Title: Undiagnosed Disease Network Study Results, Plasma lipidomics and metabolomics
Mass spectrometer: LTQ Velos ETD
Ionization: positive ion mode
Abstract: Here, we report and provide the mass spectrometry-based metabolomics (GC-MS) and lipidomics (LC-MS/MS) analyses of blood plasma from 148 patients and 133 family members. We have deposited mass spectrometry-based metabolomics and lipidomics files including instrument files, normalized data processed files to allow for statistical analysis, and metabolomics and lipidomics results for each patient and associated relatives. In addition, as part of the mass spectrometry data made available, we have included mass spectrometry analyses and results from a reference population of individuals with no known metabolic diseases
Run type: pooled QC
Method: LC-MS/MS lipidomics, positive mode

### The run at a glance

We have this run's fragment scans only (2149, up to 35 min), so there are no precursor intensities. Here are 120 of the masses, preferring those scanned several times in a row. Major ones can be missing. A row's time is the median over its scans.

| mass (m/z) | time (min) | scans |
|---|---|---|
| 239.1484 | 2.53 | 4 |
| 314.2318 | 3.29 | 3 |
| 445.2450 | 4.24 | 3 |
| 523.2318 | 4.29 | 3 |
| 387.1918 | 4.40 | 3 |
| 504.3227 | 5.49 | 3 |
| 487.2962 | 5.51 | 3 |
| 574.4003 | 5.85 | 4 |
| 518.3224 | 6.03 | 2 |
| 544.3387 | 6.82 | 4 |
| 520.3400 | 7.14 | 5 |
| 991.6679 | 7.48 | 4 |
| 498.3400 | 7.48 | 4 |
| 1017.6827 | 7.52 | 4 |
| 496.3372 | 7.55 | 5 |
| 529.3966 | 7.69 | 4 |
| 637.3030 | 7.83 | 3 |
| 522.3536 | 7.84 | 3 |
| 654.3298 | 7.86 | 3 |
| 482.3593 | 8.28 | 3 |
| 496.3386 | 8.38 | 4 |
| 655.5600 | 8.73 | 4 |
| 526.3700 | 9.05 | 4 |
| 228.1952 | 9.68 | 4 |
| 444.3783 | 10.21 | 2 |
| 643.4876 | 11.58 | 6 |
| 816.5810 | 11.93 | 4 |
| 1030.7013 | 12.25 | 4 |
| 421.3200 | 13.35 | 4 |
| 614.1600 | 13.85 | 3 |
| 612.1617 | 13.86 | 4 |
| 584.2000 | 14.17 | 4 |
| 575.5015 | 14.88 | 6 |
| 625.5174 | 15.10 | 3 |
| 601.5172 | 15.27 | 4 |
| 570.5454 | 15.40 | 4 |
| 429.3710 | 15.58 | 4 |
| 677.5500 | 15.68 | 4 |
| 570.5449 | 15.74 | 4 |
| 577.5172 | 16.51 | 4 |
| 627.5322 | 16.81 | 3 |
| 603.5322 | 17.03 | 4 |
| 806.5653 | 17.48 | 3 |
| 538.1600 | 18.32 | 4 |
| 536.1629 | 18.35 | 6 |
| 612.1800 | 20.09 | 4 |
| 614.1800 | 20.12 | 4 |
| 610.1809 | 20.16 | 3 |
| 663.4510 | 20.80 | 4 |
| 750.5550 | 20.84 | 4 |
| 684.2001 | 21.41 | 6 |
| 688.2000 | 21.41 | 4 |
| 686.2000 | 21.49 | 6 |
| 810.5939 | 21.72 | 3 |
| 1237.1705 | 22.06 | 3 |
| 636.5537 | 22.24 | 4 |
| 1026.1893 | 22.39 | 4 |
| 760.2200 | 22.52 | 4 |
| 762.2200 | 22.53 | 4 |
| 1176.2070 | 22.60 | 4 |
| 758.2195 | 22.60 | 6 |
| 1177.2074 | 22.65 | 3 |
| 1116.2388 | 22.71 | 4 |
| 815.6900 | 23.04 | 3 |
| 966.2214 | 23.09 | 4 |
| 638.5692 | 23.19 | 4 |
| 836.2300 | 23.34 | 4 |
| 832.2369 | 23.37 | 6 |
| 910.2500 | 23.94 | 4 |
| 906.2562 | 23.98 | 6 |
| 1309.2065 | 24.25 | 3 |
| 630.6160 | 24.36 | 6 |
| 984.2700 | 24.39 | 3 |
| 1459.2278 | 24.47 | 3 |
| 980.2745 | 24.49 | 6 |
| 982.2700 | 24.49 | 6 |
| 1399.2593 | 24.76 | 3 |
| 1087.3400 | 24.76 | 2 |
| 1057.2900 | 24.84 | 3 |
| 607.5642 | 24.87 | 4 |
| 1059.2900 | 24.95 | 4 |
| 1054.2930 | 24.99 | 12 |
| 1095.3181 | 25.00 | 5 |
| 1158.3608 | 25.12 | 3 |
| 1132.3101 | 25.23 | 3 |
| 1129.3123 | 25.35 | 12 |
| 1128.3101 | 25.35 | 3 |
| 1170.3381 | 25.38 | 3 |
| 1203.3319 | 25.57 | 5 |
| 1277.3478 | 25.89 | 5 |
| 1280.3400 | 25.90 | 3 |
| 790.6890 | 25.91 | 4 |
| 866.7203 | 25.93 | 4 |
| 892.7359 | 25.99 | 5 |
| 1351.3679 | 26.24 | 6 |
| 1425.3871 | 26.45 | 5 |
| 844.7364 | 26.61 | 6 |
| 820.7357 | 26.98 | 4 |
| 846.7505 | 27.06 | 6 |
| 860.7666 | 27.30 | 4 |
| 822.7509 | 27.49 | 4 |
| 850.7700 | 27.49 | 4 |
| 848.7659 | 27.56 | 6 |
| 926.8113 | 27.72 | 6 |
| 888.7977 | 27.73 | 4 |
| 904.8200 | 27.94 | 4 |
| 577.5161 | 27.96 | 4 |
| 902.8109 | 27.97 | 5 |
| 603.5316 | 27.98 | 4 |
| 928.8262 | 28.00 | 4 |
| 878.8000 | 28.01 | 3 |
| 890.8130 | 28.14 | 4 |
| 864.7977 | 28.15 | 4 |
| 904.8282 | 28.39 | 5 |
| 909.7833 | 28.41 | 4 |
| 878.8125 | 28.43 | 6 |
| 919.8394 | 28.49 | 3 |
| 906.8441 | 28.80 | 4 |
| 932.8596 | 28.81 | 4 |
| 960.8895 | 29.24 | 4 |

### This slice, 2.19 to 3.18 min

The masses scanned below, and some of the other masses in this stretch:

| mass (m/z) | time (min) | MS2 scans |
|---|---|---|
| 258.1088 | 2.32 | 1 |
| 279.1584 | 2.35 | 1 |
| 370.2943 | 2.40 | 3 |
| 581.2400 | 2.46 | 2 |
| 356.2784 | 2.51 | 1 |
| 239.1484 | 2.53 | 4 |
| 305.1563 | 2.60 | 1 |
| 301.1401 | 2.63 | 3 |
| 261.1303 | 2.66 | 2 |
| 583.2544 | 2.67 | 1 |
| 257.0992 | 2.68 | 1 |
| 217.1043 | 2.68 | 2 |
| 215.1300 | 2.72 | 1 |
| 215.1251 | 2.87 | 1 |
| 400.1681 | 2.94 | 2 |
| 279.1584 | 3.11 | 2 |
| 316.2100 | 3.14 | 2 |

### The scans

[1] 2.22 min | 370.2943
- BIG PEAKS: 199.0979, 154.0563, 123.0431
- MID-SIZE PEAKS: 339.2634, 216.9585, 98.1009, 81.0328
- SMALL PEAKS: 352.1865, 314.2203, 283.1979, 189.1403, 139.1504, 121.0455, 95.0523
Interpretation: Ion formula probably C21H40NO4+. Estimated probability 0.76.
Peak assignments: m/z 123.0431 C7H7O2+; m/z 81.0328 C5H5O+

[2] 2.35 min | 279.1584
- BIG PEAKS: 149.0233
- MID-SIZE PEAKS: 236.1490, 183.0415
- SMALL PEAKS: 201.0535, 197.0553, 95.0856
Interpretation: Likely formula C16H22O4 ([M+H]+, ion C16H23O4+). Estimated probability 0.89. Likely class: Benzene and substituted derivatives. This scan alone may not settle the call.
Chance of each structure for C16H22O4 [M+H]+: 20% Diisobutyl phthalate, CC(C)COC(=O)c1ccccc1C(=O)OCC(C)C; 6% Octyl hydrogen phthalate, CCCCCCCCOC(=O)c1ccccc1C(=O)O; 5% Dibutyl phthalate, CCCCOC(=O)c1ccccc1C(=O)OCCCC; 69% not listed
Peak assignments: m/z 149.0233 C8H5O3+

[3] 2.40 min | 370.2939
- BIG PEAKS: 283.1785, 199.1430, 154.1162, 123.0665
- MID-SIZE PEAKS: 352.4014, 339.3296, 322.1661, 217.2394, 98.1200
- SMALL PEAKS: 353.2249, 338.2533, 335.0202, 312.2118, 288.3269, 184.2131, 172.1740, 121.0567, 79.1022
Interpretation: Ion formula probably C21H40NO4+. This scan alone may not settle the call.

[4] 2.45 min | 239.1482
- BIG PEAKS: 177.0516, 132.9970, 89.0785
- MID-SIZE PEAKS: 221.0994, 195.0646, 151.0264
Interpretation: The ion is C10H23O6+. This scan alone may not settle the call. Some main peaks are unassigned, so the spectrum may be mixed.

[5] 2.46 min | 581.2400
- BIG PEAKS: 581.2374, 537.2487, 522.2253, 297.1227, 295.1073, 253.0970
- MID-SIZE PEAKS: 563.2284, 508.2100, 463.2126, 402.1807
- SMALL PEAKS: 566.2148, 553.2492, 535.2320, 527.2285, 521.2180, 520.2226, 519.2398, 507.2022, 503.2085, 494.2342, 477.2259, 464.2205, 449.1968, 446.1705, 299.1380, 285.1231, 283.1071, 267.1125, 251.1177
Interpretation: Likely formula C33H32N4O6 ([M+H]+, ion C33H33N4O6+). Estimated probability 0.75.
Peak assignments: m/z 581.2374 C33H33N4O6+ precursor; m/z 563.2284 C33H31N4O5+ (H2O lost); m/z 537.2487 C32H33N4O4+ (CO2 lost); m/z 535.2320 C32H31N4O4+ (CH2O2 lost); m/z 527.2285 C30H31N4O5+ (C3H2O lost); m/z 521.2180 C31H29N4O4+ (C2H4O2 lost); m/z 519.2398 C32H31N4O3+ (CH2O3 lost); m/z 508.2100 C32H30NO5+ (CH3N3O lost); m/z 507.2022 C30H27N4O4+ (C3H6O2 lost); m/z 446.1705 C25H24N3O5+; m/z 402.1807 C24H24N3O3+; m/z 297.1227 C17H17N2O3+; m/z 295.1073 C17H15N2O3+; m/z 285.1231 C16H17N2O3+; m/z 283.1071 C16H15N2O3+; m/z 253.0970 C15H13N2O2+; m/z 251.1177 C16H15N2O+

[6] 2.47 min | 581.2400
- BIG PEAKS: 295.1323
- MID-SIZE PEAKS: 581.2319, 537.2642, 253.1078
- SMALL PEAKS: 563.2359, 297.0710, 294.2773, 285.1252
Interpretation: Ion formula probably C33H33N4O6+. Estimated probability 0.73. Likely class: Tetrapyrroles and derivatives. This scan alone may not settle the call.
Peak assignments: m/z 581.2319 C33H33N4O6+ precursor; m/z 295.1323 C19H19O3+

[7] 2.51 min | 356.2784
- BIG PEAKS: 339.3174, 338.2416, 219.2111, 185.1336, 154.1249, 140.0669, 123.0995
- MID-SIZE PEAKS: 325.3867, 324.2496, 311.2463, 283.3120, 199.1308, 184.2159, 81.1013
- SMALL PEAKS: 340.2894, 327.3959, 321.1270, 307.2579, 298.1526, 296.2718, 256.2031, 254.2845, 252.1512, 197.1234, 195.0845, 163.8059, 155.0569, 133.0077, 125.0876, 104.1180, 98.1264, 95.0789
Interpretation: Ion formula probably C20H38NO4+. Some main peaks are unassigned, so the spectrum may be mixed.

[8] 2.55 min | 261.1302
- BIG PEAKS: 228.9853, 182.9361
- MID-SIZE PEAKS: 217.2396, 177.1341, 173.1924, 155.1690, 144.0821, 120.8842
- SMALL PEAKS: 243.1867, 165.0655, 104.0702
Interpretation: The ion is C10H22NaO6+. This ion alone may not settle the call. Some main peaks are unassigned, so the spectrum may be mixed.

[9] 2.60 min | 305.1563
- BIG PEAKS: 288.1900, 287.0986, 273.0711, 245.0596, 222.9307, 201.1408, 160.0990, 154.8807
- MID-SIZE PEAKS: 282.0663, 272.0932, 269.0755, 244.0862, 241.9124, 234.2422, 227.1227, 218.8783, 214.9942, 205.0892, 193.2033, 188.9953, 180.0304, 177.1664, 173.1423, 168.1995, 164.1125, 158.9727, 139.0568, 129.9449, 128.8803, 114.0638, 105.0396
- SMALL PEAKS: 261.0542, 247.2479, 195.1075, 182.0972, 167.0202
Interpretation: Ion formula probably C12H26NaO7+. This ion alone may not settle the call. Some main peaks are unassigned, so the spectrum may be mixed.

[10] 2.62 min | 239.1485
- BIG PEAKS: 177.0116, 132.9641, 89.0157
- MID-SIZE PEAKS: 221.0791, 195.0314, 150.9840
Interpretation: The ion is C10H23O6+. This scan alone may not settle the call. Some main peaks are unassigned, so the spectrum may be mixed.

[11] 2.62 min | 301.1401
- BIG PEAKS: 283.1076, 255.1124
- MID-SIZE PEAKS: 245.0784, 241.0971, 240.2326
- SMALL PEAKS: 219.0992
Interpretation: No confident formula. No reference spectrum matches.

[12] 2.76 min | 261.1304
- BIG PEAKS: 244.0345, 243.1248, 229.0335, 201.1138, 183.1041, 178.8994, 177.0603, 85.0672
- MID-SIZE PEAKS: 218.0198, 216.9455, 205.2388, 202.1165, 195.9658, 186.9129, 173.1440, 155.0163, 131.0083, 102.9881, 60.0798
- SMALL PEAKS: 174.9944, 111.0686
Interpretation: Ion formula probably C10H22NaO6+. This ion alone may not settle the call. Some main peaks are unassigned, so the spectrum may be mixed.

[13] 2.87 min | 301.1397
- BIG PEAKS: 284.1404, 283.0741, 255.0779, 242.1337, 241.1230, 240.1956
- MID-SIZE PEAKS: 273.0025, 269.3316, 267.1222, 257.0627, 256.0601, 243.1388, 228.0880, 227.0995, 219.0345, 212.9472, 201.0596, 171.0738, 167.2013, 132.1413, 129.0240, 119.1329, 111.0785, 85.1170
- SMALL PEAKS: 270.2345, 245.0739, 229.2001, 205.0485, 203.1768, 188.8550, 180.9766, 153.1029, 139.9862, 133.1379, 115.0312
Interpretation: Ion formula probably C16H22NaO4+.

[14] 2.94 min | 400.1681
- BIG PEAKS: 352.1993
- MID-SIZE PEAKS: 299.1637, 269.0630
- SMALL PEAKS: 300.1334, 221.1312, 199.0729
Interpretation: [M+H]+ of C21H25N3O3S: Quetiapine Sulfoxide, [O-][S+]1c2ccccc2N=C(N2CCN(CCOCCO)CC2)c2ccccc21. Estimated probability 0.92. Likely class: Benzothiazepines. This scan alone may not settle the call.
Chance of each structure for C21H25N3O3S [M+H]+: 92% Quetiapine Sulfoxide, [O-][S+]1c2ccccc2N=C(N2CCN(CCOCCO)CC2)c2ccccc21; 8% not listed
Peak assignments: m/z 352.1993 C21H26N3O2+ (OS lost); m/z 300.1334 C16H18N3O3+; m/z 299.1637 C19H23O3+; m/z 269.0630 C16H13O2S+

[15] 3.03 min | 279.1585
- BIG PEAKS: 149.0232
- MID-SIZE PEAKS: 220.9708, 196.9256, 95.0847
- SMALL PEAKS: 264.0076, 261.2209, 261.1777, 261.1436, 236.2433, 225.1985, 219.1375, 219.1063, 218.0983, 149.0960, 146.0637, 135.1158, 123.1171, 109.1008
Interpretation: Likely formula C16H22O4 ([M+H]+, ion C16H23O4+). Estimated probability 0.93. Likely class: Benzene and substituted derivatives.
Peak assignments: m/z 149.0232 C8H5O3+; m/z 109.1008 C8H13+; m/z 95.0847 C7H11+

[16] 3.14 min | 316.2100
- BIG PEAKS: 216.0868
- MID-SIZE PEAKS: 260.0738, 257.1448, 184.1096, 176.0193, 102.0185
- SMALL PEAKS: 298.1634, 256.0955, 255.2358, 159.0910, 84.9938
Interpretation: Tentatively COC(=O)CCC(=O)OCCN1C(C)(C)CC(O)CC1(C)C (C16H29NO5, [M+H]+). This scan alone may not settle the call. Estimated probability 0.60.
Chance of each structure for C16H29NO5 [M+H]+: 60% COC(=O)CCC(=O)OCCN1C(C)(C)CC(O)CC1(C)C; 5% C=C(CC(=O)OC)OOCCN1C(C)(C)CC(O)CC1(C)C; 3% COC(=O)CCC(=O)OCCN1C(C)(C)CCC(O)C1(C)C; 32% not listed
Peak assignments: m/z 216.0868 C9H14NO5+; m/z 102.0185 C3H4NO3+

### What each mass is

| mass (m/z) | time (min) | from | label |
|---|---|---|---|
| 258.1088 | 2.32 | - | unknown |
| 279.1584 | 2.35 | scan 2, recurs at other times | probably C16H22O4 [M+H]+ (perhaps background, or a peak's tail) |
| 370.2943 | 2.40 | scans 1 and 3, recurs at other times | tentatively C21H40NO4+ (perhaps background, or a peak's tail) |
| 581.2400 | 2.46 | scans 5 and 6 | probably C33H32N4O6 [M+H]+ |
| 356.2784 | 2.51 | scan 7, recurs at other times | tentatively C20H38NO4+ (the spectrum may be mixed) (perhaps background, or a peak's tail) |
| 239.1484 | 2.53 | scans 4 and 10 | probably C10H23O6+ (the spectrum may be mixed) |
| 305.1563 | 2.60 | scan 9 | tentatively C12H26NaO7+ (the spectrum may be mixed) |
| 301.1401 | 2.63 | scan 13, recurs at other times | tentatively C16H22NaO4+ (perhaps background, or a peak's tail) |
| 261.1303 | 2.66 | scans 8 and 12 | probably C10H22NaO6+ (the spectrum may be mixed) |
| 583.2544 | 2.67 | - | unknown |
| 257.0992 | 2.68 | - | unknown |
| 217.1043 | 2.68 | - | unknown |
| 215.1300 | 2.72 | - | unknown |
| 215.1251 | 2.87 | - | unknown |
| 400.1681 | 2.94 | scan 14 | likely Quetiapine Sulfoxide, C21H25N3O3S [M+H]+ |
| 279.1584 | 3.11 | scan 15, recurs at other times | probably C16H22O4 [M+H]+ (perhaps background, or a peak's tail) |
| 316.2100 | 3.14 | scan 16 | tentatively COC(=O)CCC(=O)OCCN1C(C)(C)CC(O)CC1(C)C, C16H29NO5 [M+H]+, usually a lab contaminant |